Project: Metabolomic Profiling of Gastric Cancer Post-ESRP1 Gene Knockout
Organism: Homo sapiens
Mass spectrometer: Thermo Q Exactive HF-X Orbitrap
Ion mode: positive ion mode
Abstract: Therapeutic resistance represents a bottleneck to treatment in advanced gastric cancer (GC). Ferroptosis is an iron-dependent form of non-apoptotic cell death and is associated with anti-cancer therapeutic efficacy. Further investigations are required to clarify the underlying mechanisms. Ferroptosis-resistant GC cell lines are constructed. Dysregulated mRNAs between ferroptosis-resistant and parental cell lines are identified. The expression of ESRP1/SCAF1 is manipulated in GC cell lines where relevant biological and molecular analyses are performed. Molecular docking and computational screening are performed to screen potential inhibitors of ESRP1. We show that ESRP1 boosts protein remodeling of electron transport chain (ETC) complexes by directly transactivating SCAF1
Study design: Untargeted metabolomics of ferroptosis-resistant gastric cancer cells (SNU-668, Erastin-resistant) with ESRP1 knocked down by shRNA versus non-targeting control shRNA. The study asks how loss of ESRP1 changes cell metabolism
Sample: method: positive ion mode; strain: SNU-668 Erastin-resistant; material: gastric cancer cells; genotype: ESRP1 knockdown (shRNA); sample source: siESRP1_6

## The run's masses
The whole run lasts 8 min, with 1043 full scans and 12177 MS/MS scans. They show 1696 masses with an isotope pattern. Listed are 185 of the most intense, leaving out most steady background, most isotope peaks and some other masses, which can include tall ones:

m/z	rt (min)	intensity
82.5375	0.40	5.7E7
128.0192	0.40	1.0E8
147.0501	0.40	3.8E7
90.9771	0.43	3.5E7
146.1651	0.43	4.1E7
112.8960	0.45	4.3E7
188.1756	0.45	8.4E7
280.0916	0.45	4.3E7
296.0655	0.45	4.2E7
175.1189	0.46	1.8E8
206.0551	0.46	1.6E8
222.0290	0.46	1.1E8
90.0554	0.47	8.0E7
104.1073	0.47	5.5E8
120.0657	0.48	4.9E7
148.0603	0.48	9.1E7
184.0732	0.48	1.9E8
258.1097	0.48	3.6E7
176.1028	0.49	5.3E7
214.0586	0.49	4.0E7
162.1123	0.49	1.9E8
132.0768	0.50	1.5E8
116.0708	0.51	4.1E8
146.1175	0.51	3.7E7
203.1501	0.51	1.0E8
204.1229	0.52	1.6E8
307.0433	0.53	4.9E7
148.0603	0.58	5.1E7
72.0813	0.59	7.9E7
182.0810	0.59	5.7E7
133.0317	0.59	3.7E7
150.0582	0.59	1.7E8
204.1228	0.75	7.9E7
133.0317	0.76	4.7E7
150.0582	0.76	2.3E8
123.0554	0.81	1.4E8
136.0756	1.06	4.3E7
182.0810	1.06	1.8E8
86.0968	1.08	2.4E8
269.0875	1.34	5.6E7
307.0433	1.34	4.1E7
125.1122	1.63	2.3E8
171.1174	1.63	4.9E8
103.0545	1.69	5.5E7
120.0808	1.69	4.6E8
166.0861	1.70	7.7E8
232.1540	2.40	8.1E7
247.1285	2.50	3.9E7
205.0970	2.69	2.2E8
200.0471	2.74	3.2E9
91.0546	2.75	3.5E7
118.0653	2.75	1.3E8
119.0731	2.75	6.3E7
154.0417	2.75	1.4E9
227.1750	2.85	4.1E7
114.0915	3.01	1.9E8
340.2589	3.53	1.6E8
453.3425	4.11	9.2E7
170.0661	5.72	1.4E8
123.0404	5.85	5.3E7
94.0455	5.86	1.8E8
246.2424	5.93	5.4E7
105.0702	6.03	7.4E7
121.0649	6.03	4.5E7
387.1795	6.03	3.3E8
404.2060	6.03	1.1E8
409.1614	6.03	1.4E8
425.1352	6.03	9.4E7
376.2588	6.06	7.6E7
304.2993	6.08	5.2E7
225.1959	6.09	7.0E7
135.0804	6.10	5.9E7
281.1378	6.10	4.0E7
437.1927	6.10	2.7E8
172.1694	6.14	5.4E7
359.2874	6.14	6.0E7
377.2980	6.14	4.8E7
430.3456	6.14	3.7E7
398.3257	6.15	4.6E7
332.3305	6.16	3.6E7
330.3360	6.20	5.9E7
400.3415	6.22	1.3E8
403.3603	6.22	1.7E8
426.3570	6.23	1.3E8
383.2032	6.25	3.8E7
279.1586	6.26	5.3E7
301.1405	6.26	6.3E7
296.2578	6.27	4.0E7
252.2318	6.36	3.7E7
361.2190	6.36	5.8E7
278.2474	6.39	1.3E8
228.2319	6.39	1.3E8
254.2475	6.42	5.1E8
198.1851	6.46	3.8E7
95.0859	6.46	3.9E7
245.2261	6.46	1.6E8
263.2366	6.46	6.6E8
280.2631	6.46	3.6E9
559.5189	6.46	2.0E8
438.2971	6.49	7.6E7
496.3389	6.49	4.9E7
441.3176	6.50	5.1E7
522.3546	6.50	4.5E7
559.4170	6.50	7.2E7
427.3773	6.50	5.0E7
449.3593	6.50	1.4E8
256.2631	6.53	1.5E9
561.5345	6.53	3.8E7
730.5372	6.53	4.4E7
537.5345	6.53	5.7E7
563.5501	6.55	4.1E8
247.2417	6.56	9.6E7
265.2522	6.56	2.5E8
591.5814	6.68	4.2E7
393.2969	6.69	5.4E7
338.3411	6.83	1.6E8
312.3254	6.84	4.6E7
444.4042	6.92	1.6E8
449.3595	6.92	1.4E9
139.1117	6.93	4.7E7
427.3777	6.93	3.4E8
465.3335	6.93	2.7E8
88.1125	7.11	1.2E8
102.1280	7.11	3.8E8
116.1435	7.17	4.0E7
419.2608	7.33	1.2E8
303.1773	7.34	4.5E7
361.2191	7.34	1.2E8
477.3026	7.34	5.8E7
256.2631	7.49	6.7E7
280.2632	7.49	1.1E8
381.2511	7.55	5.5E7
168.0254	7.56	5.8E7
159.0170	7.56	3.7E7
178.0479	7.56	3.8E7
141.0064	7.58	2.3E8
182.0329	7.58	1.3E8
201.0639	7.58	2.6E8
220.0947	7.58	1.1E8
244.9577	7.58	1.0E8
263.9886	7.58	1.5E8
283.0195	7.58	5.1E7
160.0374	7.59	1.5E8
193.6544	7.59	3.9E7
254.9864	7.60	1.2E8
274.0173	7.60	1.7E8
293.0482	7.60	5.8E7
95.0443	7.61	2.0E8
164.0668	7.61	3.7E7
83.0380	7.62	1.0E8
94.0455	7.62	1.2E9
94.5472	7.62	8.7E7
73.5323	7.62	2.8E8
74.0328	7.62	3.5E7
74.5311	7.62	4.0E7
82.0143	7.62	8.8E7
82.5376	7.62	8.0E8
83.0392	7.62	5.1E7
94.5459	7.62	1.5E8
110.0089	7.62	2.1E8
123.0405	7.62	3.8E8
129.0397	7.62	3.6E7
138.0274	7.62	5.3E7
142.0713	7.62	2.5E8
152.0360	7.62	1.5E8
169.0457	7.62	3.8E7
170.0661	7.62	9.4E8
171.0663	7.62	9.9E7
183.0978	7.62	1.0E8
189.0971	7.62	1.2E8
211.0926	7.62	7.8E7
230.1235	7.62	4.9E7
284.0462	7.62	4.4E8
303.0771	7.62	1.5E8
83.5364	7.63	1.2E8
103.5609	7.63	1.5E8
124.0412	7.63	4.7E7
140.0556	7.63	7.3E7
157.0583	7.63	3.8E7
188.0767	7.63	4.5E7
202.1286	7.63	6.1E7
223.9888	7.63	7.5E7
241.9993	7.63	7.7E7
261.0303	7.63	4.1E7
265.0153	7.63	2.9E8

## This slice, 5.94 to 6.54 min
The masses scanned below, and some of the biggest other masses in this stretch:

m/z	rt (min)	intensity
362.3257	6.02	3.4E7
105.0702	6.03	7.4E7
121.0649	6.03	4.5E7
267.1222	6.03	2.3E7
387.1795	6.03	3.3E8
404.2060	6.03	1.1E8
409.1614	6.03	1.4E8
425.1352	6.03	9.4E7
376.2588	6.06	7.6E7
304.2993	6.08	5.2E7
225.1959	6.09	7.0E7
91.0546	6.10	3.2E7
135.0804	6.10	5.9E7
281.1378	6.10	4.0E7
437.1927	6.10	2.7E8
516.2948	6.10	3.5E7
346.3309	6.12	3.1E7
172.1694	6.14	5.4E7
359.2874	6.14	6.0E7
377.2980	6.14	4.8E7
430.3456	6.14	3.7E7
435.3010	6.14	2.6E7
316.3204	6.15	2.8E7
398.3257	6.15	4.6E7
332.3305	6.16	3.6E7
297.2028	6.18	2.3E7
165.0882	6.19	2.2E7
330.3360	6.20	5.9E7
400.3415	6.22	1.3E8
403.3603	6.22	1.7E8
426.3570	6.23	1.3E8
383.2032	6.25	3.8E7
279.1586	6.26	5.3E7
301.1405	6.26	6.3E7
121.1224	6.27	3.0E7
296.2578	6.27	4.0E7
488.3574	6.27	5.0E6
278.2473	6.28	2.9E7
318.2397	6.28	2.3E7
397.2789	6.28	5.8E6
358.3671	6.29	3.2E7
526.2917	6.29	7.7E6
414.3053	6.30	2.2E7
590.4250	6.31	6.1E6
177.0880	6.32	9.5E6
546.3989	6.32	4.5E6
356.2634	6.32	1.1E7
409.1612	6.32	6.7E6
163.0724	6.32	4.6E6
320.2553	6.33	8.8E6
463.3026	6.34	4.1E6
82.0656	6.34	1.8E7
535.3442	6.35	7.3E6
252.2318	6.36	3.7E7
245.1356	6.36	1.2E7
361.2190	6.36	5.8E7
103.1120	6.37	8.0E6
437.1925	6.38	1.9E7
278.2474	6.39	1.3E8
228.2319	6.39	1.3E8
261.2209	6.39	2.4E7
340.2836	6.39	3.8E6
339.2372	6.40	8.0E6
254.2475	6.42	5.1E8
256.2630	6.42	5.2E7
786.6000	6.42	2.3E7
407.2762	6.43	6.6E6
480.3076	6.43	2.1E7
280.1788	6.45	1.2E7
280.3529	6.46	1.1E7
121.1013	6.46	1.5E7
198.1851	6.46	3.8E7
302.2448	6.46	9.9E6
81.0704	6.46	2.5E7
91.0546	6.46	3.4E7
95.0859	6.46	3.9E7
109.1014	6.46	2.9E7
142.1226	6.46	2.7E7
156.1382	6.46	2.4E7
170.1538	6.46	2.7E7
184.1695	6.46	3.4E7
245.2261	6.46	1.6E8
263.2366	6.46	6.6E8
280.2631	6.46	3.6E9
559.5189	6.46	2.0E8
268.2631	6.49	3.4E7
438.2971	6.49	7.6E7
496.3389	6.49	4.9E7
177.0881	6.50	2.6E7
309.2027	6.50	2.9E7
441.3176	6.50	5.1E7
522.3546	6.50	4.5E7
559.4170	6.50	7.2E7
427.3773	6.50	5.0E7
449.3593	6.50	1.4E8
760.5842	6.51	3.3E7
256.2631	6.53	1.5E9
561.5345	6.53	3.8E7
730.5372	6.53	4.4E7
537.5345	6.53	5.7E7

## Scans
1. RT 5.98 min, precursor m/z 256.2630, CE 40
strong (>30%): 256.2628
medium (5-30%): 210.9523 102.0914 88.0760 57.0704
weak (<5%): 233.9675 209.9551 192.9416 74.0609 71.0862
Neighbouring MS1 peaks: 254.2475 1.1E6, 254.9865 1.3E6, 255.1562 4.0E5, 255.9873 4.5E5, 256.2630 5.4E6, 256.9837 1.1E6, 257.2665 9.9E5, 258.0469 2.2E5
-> [M+H]+ of C16H33NO; probably Palmitamide, CCCCCCCCCCCCCCCC(N)=O or a near isomer. Likely class: Fatty Acyls.
Peak assignments: 256.2628: C16H34NO+ precursor | 102.0914: C5H12NO+ (C11H22 lost) | 88.0760: C4H10NO+ (C12H24 lost) | 74.0609: C3H8NO+ (C13H26 lost) | 71.0862: C5H11+ (C11H23NO lost) | 57.0704: C4H9+ (C12H25NO lost)
Candidates for C16H33NO [M+H]+, with the chance of each: Palmitamide, CCCCCCCCCCCCCCCC(N)=O 0.47 | not listed 0.53

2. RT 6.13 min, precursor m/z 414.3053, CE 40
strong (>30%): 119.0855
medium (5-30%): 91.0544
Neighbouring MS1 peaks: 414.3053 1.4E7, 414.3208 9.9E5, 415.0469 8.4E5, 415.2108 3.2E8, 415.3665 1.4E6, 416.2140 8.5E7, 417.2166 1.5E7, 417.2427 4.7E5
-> Composition C19H44NO8+; not identified further. Another ion of the same compound would help confirm this.
Peak assignments: 119.0855: C9H11+ | 91.0544: C7H7+

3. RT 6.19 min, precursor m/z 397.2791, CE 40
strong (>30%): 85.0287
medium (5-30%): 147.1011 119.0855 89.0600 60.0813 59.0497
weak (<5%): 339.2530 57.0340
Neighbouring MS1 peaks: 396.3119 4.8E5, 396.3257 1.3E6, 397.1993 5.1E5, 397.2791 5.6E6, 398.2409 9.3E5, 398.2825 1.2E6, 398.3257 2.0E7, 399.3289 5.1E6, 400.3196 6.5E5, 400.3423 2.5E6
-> Best ion formula, uncertain: C19H41O8+.
Peak assignments: 147.1011: C7H15O3+ | 119.0855: C9H11+ | 89.0600: C4H9O2+ | 85.0287: C4H5O2+ | 59.0497: C3H7O+
Candidates for C19H40O8 [M+H]+, with the chance of each: CC(CO)OCC(C)OCC(C)OCC(C)OCC(C)OCCOCCO (in silico) 0.07 | COCC(O)COC(C)COC(C)COC(C)COC(C)COC(C)CO 0.05 | not listed 0.88

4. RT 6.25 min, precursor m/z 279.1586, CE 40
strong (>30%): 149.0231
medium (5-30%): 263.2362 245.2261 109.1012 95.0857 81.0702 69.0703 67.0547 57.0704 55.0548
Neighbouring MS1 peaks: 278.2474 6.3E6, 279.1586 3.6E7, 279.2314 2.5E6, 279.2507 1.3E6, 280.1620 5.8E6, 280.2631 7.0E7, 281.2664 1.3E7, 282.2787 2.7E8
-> Tentative: Dibutyl phthalate (C16H22O4, [M+H]+), CCCCOC(=O)c1ccccc1C(=O)OCCCC, or a close isomer. (Benzene and substituted derivatives).
Peak assignments: 149.0231: C8H5O3+ (C8H18O lost) | 109.1012: C8H13+ (C8H10O4 lost) | 95.0857: C7H11+ (C9H12O4 lost) | 81.0702: C6H9+ (C10H14O4 lost) | 69.0703: C5H9+ | 67.0547: C5H7+ | 55.0548: C4H7+

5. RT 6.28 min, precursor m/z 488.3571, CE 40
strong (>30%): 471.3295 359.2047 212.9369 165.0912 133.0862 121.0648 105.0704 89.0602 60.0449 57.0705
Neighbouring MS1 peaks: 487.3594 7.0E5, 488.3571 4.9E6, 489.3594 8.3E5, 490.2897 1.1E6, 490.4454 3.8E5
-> Composition C26H50NO7+; not identified further. Likely class: Benzene and substituted derivatives.
Peak assignments: 165.0912: C10H13O2+ | 121.0648: C8H9O+ | 105.0704: C8H9+ | 57.0705: C4H9+

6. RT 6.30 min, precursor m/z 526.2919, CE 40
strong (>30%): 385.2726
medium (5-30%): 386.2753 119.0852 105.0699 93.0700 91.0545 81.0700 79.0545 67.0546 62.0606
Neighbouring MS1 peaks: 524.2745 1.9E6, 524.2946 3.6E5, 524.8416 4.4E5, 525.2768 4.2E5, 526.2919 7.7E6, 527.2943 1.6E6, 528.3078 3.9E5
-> Composition C27H45NO7P+; not identified further. Likely class: Glycerophospholipids.
Peak assignments: 119.0852: C9H11+ | 105.0699: C8H9+ | 93.0700: C7H9+ | 91.0545: C7H7+ | 81.0700: C6H9+ | 79.0545: C6H7+ | 67.0546: C5H7+ | 62.0606: C2H8NO+

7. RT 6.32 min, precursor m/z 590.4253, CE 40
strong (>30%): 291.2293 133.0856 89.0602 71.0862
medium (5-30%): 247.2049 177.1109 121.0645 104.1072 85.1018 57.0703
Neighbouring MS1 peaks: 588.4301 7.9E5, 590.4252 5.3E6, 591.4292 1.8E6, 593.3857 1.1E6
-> Tentatively CCCCCCCCCc1ccc(OCCOCCOCCOCCOCCOCCOCCOCCO)cc1 or a related isomer (C31H56O9, [M+NH4]+).
Peak assignments: 247.2049: C17H27O+ | 121.0645: C8H9O+ | 85.1018: C6H13+ | 71.0862: C5H11+ | 57.0703: C4H9+
Candidates for C31H56O9 [M+NH4]+, with the chance of each: CCCCCCCCCc1ccc(OCCOCCOCCOCCOCCOCCOCCOCCO)cc1 0.42 | CCCCCCC(C)(C)c1ccc(OCCOCCOCCOCCOCCOCCOCCOCCO)cc1 0.07 | CCC(C)CCC(CC)c1ccc(OCCOCCOCCOCCOCCOCCOCCOCCO)cc1 0.03 | not listed 0.48

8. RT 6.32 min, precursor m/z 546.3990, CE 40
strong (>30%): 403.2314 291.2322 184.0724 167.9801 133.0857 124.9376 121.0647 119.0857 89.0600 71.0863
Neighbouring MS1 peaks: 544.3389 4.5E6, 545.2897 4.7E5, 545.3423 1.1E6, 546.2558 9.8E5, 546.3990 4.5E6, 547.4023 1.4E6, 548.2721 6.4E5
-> Candidate ion formulas, none certain: C29H56NO8+, score 0.82. Assuming C29H56NO8+: assigned product ions: 291.2322 C19H31O2+, 121.0647 C8H9O+, 119.0857 C9H11+, 71.0863 C5H11+. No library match.

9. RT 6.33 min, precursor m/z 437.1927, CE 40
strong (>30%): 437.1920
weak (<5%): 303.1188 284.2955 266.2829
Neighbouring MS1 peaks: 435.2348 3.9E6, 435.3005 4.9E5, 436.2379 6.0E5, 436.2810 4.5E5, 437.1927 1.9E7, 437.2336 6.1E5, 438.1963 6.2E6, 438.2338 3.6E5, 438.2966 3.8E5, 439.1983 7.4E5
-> Best ion formula, uncertain: C24H30NaO6+. This scan alone may not settle the call.

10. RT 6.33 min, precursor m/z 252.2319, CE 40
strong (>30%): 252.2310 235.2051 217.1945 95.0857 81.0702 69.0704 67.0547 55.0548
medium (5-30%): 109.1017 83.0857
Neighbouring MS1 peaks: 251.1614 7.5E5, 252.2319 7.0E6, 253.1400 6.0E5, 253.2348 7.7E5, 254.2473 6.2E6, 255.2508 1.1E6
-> Tentatively the lipid FA 16:2 amide (C16H29NO, [M+H]+).
Peak assignments: 252.2310: C16H30NO+ precursor | 235.2051: C16H27O+ (NH3 lost) | 217.1945: C16H25+ (H2O + NH3 lost) | 109.1017: C8H13+ (C8H17NO lost) | 95.0857: C7H11+ (C9H19NO lost) | 83.0857: C6H11+ (C10H19NO lost) | 81.0702: C6H9+ (C10H21NO lost) | 69.0704: C5H9+ (C11H21NO lost) | 67.0547: C5H7+ (C11H23NO lost) | 55.0548: C4H7+ (C12H23NO lost)

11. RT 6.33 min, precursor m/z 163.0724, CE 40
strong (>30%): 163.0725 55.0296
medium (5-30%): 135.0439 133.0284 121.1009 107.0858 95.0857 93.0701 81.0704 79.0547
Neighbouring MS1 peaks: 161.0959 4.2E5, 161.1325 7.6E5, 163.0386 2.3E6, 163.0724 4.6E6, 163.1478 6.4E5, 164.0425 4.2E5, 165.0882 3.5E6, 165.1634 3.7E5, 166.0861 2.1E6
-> By mass alone: 107.0858 C8H11+, 95.0857 C7H11+, 93.0701 C7H9+, 81.0704 C6H9+, 79.0547 C6H7+, 55.0296 C2H3N2+. Candidate ion formulas, none certain: C6H7N6+, score 0.17. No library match.

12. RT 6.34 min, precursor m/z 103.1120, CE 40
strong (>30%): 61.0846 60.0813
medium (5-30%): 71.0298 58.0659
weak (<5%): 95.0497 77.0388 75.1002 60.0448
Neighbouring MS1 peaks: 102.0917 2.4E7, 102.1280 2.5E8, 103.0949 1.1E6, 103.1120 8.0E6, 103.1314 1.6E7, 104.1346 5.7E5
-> Best ion formula, uncertain: C6H15O+. Another ion of the same compound would help confirm this. The spectrum may be mixed.

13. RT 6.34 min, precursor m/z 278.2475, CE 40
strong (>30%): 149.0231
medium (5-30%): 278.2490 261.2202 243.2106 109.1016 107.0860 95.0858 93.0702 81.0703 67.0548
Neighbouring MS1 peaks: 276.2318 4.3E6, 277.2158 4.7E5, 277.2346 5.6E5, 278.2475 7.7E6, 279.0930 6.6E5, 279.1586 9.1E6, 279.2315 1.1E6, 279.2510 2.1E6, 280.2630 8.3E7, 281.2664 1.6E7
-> Best ion formula, uncertain: C18H32NO+. May be an in-source fragment.

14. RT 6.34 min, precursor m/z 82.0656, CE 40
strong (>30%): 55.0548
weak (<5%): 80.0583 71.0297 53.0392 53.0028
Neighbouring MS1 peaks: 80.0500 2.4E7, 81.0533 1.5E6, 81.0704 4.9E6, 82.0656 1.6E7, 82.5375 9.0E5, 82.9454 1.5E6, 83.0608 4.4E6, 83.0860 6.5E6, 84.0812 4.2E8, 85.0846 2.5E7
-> Best ion formula, uncertain: C5H8N+.
Peak assignments: 55.0548: C4H7+ (HCN lost) | 53.0392: C4H5+ (CH3N lost)

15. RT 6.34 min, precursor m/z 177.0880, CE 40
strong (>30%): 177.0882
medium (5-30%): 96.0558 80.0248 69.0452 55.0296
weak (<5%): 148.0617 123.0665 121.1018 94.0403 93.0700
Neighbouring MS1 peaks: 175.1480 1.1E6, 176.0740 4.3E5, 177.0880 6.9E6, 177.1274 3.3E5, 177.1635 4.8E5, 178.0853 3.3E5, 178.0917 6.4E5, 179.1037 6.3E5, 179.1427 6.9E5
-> Composition C9H14NaO2+; not identified further. Another ion of the same compound would help confirm this.

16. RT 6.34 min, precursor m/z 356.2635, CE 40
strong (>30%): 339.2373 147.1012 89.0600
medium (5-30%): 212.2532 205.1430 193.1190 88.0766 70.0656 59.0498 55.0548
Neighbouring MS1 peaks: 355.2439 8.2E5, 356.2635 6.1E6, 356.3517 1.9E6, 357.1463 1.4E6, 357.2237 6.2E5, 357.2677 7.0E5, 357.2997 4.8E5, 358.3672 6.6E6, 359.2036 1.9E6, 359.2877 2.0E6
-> Ion C16H38NO7+, likely [M+NH4]+ of C16H34O7; structure open. Likely class: Organooxygen compounds.
Peak assignments: 339.2373: C16H35O7+ (NH3 lost) | 147.1012: C7H15O3+ | 89.0600: C4H9O2+ | 59.0498: C3H7O+ | 55.0548: C4H7+

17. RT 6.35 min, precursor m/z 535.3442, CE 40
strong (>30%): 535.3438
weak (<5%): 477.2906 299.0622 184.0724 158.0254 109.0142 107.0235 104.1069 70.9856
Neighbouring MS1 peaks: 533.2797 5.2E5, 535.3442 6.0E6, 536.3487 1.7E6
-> Reads as siloxane background ion. This scan alone may not settle the call.

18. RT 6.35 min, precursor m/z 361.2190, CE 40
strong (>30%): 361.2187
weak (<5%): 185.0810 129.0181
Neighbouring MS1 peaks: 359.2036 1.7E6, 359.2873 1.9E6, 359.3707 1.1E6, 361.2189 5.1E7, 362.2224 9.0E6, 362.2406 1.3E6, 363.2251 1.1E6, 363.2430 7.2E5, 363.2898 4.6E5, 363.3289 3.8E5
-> Ion C16H34NaO7+, likely [M+Na]+ of C16H34O7; structure open. Likely class: Organooxygen compounds. Another ion of the same compound would help confirm this.
Peak assignments: 361.2187: C16H34NaO7+ precursor | 185.0810: C9H13O4+ | 129.0181: C5H5O4+

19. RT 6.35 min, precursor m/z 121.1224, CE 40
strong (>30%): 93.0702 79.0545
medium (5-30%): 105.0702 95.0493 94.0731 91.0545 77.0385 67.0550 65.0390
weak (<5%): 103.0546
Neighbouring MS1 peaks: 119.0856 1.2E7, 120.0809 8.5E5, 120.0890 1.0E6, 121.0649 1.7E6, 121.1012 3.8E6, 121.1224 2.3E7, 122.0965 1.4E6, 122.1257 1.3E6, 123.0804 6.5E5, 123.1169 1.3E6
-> Formula: undetermined. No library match.

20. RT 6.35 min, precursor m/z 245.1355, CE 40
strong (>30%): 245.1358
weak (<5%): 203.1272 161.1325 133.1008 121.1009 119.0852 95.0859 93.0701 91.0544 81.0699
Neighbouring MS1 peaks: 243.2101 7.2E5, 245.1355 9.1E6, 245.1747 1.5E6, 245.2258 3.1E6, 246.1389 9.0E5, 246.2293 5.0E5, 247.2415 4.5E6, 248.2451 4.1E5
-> Candidate ion formulas, none certain: C16H21S+, score 0.76; C10H22NaO5+, score 0.11. Assuming C16H21S+: assigned product ions: 161.1325 C12H17+, 133.1008 C10H13+, 121.1009 C9H13+, 119.0852 C9H11+, 95.0859 C7H11+, 93.0701 C7H9+, 91.0544 C7H7+, 81.0699 C6H9+. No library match.

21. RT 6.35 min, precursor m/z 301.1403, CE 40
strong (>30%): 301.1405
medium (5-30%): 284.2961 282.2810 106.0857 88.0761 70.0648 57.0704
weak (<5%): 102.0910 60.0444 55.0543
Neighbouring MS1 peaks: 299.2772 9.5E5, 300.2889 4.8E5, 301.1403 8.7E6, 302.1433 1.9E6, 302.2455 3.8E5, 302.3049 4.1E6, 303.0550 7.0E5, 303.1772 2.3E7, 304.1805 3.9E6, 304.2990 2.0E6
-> Appears at about the same time as scan 4, and the two masses fit one molecule, C16H22O4, as [M+H]+ there and [M+Na]+ here. Going by this scan only: By mass alone: 102.0910 C5H12NO+, 88.0761 C4H10NO+, 70.0648 C4H8N+, 60.0444 C2H6NO+, 57.0704 C4H9+, 55.0543 C4H7+. Formula: undetermined. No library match.

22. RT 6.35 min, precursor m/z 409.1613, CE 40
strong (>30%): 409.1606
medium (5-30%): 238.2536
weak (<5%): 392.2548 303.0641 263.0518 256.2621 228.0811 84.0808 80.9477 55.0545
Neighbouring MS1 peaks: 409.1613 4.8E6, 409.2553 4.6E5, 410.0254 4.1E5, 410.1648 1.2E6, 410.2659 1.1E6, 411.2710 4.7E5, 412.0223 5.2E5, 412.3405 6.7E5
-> By mass alone: 84.0808 C5H10N+, 55.0545 C4H7+. Formula: undetermined. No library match.

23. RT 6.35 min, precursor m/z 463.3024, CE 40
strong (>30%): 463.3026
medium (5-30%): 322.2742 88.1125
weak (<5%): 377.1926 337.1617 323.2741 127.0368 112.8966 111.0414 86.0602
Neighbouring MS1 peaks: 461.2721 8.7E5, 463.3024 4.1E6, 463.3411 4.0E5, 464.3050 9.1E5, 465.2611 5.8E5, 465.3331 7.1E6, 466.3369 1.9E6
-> By mass alone: 88.1125 C5H14N+, 86.0602 C4H8NO+. Formula: undetermined. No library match.

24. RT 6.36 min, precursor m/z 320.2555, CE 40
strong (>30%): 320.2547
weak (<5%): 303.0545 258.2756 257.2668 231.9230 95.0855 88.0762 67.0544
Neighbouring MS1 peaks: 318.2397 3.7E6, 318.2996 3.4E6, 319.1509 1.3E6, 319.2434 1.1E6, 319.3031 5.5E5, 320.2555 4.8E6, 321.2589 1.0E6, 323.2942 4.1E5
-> Composition C18H35NNaO2+; not identified further. Another ion of the same compound would help confirm this.

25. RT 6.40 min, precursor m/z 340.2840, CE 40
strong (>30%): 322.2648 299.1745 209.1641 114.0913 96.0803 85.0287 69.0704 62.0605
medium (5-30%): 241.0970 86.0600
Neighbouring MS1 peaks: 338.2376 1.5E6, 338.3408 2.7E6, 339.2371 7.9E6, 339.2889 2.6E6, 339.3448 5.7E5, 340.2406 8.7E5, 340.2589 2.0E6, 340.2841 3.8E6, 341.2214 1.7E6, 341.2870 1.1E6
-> By mass alone: 114.0913 C6H12NO+, 86.0600 C4H8NO+, 85.0287 C4H5O2+, 69.0704 C5H9+, 62.0605 C2H8NO+. Formula: undetermined. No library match.

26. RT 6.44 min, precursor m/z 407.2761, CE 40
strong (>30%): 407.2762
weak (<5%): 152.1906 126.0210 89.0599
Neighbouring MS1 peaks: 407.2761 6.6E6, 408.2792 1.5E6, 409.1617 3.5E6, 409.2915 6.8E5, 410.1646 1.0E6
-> Best ion formula, uncertain: C22H40NaO5+. Another ion of the same compound would help confirm this.

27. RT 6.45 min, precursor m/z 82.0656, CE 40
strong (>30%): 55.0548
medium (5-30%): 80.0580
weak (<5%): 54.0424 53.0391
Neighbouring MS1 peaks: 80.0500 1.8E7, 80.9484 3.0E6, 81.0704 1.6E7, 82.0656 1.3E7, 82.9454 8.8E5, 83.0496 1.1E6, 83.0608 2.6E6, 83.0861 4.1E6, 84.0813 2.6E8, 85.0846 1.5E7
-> Best ion formula, uncertain: C5H8N+.
Peak assignments: 55.0548: C4H7+ (HCN lost) | 53.0391: C4H5+ (CH3N lost)

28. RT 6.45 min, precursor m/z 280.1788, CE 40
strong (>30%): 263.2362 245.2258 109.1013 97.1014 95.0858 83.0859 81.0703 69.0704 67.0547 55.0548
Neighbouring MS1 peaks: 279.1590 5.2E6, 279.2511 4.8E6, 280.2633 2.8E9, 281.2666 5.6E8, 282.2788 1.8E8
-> By mass alone: 109.1013 C8H13+, 97.1014 C7H13+, 95.0858 C7H11+, 83.0859 C6H11+, 81.0703 C6H9+, 69.0704 C5H9+, 67.0547 C5H7+, 55.0548 C4H7+. Formula: undetermined. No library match. The spectrum may be mixed.

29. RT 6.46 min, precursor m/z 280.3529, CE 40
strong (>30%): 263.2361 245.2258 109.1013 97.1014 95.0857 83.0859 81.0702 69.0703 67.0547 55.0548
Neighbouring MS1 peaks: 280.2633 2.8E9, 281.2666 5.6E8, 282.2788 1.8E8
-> By mass alone: 69.0703 C5H9+, 67.0547 C5H7+, 55.0548 C4H7+. Formula: undetermined. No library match. The spectrum may be mixed.

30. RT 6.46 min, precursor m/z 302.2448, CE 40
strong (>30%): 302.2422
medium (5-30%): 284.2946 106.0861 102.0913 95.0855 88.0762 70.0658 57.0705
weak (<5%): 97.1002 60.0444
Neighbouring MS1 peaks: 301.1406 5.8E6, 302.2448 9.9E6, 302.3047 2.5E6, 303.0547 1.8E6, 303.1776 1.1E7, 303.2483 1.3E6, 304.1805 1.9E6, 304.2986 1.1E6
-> By mass alone: 106.0861 C4H12NO2+, 102.0913 C5H12NO+, 95.0855 C7H11+, 88.0762 C4H10NO+, 60.0444 C2H6NO+, 57.0705 C4H9+. Formula: undetermined. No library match.

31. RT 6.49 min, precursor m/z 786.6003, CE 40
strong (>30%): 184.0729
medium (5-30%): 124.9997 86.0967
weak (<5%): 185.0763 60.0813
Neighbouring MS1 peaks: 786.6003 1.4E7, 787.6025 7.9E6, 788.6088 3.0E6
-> phosphatidylcholine; PC 36:2; C44H84NO8P; [M+H]+.
Peak assignments: 184.0729: C5H15NO4P+ | 124.9997: C2H6O4P+ | 86.0967: C5H12N+ | 60.0813: C3H10N+

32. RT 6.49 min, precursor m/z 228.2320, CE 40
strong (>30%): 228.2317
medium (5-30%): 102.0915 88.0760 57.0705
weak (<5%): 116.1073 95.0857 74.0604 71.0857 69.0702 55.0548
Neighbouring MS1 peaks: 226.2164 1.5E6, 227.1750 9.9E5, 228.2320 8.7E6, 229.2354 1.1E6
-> [M+H]+ of C14H29NO: Tetradecanamide, CCCCCCCCCCCCCC(N)=O, or an isomer much like it. Likely class: Fatty Acyls.
Peak assignments: 228.2317: C14H30NO+ precursor | 116.1073: C6H14NO+ (C8H16 lost) | 102.0915: C5H12NO+ (C9H18 lost) | 95.0857: C7H11+ | 88.0760: C4H10NO+ (C10H20 lost) | 74.0604: C3H8NO+ (C11H22 lost) | 71.0857: C5H11+ (C9H19NO lost) | 69.0702: C5H9+ (C9H21NO lost) | 57.0705: C4H9+ (C10H21NO lost) | 55.0548: C4H7+ (C10H23NO lost)

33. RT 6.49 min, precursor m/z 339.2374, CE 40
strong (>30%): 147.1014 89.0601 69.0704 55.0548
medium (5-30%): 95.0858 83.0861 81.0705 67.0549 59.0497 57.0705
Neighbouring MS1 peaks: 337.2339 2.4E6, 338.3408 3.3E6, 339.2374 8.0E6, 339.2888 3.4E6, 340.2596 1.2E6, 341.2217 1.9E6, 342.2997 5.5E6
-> Ion C16H35O7+, likely [M+H]+ of C16H34O7; structure open. Likely class: Organooxygen compounds.
Peak assignments: 147.1014: C7H15O3+ (C9H20O4 lost) | 95.0858: C7H11+ | 89.0601: C4H9O2+ | 83.0861: C6H11+ | 81.0705: C6H9+ | 69.0704: C5H9+ | 67.0549: C5H7+ | 59.0497: C3H7O+ | 57.0705: C4H9+ | 55.0548: C4H7+
Candidates for C16H34O7 [M+H]+, with the chance of each: CC(O)COC(C)COC(C)COC(C)COCCOCCO 0.09 | CC(CO)OCC(C)OCC(C)OCC(C)OCCOCCO (in silico) 0.03 | not listed 0.88

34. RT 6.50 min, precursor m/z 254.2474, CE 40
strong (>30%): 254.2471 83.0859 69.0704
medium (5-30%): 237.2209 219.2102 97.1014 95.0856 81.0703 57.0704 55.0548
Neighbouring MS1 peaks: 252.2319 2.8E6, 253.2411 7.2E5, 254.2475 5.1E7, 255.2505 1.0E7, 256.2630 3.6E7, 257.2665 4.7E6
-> Composition C16H32NO+; not identified further. Likely class: Fatty Acyls.
Peak assignments: 254.2471: C16H32NO+ precursor | 237.2209: C16H29O+ (NH3 lost) | 219.2102: C16H27+ (H2O + NH3 lost) | 97.1014: C7H13+ (C9H19NO lost) | 95.0856: C7H11+ (C9H21NO lost) | 83.0859: C6H11+ (C10H21NO lost) | 81.0703: C6H9+ (C10H23NO lost) | 69.0704: C5H9+ (C11H23NO lost) | 57.0704: C4H9+ (C12H23NO lost) | 55.0548: C4H7+ (C12H25NO lost)

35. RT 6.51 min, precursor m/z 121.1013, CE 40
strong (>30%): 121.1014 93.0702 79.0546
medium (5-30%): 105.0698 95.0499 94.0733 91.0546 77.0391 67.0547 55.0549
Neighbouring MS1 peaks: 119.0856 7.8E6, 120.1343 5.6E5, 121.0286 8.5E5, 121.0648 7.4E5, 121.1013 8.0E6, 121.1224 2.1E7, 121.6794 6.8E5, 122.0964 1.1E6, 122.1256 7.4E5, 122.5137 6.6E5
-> Composition C9H13+; not identified further.
Peak assignments: 121.1014: C9H13+ precursor | 105.0698: C8H9+ (CH4 lost) | 93.0702: C7H9+ (C2H4 lost) | 91.0546: C7H7+ (C2H6 lost) | 79.0546: C6H7+ (C3H6 lost) | 77.0391: C6H5+ (C3H8 lost) | 67.0547: C5H7+ (C4H6 lost) | 55.0549: C4H7+ (C5H6 lost)

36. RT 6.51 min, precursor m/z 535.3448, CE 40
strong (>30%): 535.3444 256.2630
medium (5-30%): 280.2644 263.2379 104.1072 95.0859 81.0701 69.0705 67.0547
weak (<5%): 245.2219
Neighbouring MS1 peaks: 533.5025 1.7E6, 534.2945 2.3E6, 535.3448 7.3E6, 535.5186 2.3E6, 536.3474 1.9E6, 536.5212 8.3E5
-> Composition C25H52NaO10+; not identified further. Another ion of the same compound would help confirm this.

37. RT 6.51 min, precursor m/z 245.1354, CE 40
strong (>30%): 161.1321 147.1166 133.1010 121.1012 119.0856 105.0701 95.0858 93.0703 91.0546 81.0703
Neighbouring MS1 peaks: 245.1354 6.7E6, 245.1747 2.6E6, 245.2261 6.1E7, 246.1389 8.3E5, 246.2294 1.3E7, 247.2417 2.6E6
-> Candidate ion formulas, none certain: C16H21S+, score 0.90. Assuming C16H21S+: fragment formulas: 161.1321 C12H17+, 147.1166 C11H15+, 133.1010 C10H13+, 121.1012 C9H13+, 119.0856 C9H11+, 105.0701 C8H9+, 95.0858 C7H11+, 93.0703 C7H9+, 91.0546 C7H7+, 81.0703 C6H9+. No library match. The spectrum may be mixed.

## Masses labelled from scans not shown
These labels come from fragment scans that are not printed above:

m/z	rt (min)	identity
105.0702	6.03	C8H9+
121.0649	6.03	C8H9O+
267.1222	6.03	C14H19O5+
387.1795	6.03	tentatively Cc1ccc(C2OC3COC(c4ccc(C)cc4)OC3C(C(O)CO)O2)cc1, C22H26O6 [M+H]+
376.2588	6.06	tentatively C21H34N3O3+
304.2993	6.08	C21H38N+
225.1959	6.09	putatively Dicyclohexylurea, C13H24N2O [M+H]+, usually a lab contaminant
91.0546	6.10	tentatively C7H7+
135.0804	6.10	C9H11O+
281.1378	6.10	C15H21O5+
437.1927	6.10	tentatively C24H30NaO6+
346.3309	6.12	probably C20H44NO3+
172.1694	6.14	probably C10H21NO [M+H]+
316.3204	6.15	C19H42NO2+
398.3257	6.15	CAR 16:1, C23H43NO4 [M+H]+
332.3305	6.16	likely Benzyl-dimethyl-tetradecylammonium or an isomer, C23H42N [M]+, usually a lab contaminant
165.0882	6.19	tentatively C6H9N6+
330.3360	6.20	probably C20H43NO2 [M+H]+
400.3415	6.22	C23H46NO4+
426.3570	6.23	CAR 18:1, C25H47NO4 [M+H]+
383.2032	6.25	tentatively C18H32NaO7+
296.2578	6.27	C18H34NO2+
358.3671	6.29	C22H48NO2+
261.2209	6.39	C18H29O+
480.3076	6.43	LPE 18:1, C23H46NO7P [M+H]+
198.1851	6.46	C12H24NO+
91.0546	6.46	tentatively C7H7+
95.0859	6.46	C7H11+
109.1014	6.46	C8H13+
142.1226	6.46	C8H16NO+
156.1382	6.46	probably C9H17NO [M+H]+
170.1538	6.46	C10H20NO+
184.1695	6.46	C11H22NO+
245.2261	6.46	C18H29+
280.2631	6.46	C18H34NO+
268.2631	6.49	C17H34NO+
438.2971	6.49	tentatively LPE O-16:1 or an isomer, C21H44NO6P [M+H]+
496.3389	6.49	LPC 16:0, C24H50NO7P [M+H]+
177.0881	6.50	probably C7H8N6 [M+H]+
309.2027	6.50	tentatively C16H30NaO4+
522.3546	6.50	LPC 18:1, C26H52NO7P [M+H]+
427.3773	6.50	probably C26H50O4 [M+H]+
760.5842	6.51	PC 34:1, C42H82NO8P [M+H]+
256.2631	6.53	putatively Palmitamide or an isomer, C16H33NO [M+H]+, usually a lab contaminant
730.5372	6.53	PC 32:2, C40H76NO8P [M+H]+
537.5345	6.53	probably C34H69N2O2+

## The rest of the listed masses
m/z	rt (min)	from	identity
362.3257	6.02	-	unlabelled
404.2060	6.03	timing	probably [M+NH4]+ of the molecule that gives 387.1795 (C22H26O6)
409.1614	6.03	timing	probably [M+Na]+ of the molecule that gives 387.1795 (C22H26O6)
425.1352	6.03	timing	probably [M+K]+ of the molecule that gives 387.1795 (C22H26O6)
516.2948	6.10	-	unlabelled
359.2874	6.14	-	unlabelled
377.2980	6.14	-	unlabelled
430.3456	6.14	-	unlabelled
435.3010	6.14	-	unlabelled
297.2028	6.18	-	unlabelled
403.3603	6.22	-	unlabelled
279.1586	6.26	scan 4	tentatively Dibutyl phthalate or an isomer, C16H22O4 [M+H]+, usually a lab contaminant
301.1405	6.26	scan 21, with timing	probably [M+Na]+ of the molecule that gives 279.1586 (tentatively Dibutyl phthalate or an isomer), usually a lab contaminant
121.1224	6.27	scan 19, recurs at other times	unlabelled (perhaps background, or a peak's tail)
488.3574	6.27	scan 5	C26H50NO7+, in a PEG-type series, so probably a contaminant
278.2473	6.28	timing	probably [M+H-H2O]+ of the molecule that gives 296.2578 (C18H33NO2)
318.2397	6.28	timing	probably [M+Na]+ of the molecule that gives 296.2578 (C18H33NO2)
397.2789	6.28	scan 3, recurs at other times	tentatively C19H41O8+ (perhaps background, or a peak's tail)
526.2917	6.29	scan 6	C27H45NO7P+
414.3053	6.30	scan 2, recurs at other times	probably C19H44NO8+ (perhaps background, or a peak's tail)
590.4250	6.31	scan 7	tentatively CCCCCCCCCc1ccc(OCCOCCOCCOCCOCCOCCOCCOCCO)cc1 or an isomer, C31H56O9 [M+NH4]+, usually a lab contaminant
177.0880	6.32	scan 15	probably C9H14NaO2+
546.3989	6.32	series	probably a PEG-type polymer or detergent, in a series with steps of C2H4O
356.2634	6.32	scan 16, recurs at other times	probably C16H34O7 [M+NH4]+ (perhaps background, or a peak's tail)
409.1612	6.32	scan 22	unlabelled
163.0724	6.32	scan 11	unlabelled
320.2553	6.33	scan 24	probably C18H35NNaO2+
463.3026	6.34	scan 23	unlabelled
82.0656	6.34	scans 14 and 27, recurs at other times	tentatively C5H8N+ (perhaps background, or a peak's tail)
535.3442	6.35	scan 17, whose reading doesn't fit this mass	unlabelled
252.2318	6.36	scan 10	tentatively FA 16:2 amide, C16H29NO [M+H]+
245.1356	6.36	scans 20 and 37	unlabelled
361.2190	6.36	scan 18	probably C16H34O7 [M+Na]+
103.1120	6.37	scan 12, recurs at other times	tentatively C6H15O+ (the spectrum may be mixed) (perhaps background, or a peak's tail)
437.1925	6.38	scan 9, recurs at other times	tentatively C24H30NaO6+ (perhaps background, or a peak's tail)
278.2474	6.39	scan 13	tentatively C18H32NO+
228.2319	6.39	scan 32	Tetradecanamide or an isomer, C14H29NO [M+H]+, usually a lab contaminant
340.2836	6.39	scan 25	unlabelled
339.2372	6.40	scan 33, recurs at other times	probably C16H34O7 [M+H]+ (perhaps background, or a peak's tail)
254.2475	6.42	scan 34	C16H32NO+
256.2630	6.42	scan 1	likely Palmitamide or an isomer, C16H33NO [M+H]+, usually a lab contaminant
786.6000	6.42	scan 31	PC 36:2, C44H84NO8P [M+H]+
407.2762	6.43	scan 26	tentatively C22H40NaO5+
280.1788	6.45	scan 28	unlabelled
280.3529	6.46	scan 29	unlabelled
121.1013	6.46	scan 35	C9H13+
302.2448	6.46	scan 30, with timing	probably [M+Na]+ of the molecule that gives 280.2631 (C18H33NO)
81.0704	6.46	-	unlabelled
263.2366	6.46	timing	probably [M+H-NH3]+ of the molecule that gives 280.2631 (C18H33NO)
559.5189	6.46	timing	probably [2M+H]+ of the molecule that gives 280.2631 (C18H33NO)
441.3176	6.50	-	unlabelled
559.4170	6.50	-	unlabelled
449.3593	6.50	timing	probably [M+Na]+ of the molecule that gives 427.3773 (C26H50O4)
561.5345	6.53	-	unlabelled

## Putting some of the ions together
- At 6.03 min, 4 masses probably come from one molecule, tentatively Cc1ccc(C2OC3COC(c4ccc(C)cc4)OC3C(C(O)CO)O2)cc1 (C22H26O6): 387.1795 [M+H]+, 409.1614 [M+Na]+, 404.2060 [M+NH4]+ and 425.1352 [M+K]+.
- At 6.26 min, 2 masses probably come from one molecule, tentatively Dibutyl phthalate or an isomer (C16H22O4), usually a lab contaminant: 279.1586 [M+H]+ and 301.1405 [M+Na]+.
- At 6.27 min, 3 masses probably come from one molecule, C18H33NO2: 296.2578 [M+H]+, 318.2397 [M+Na]+ and 278.2473 [M+H-H2O]+.
- At 6.46 min, 4 masses probably come from one molecule, C18H33NO: 280.2631 [M+H]+, 302.2448 [M+Na]+, 559.5189 [2M+H]+ and 263.2366 [M+H-NH3]+.
- At 6.50 min, 2 masses probably come from one molecule, C26H50O4: 427.3773 [M+H]+ and 449.3593 [M+Na]+.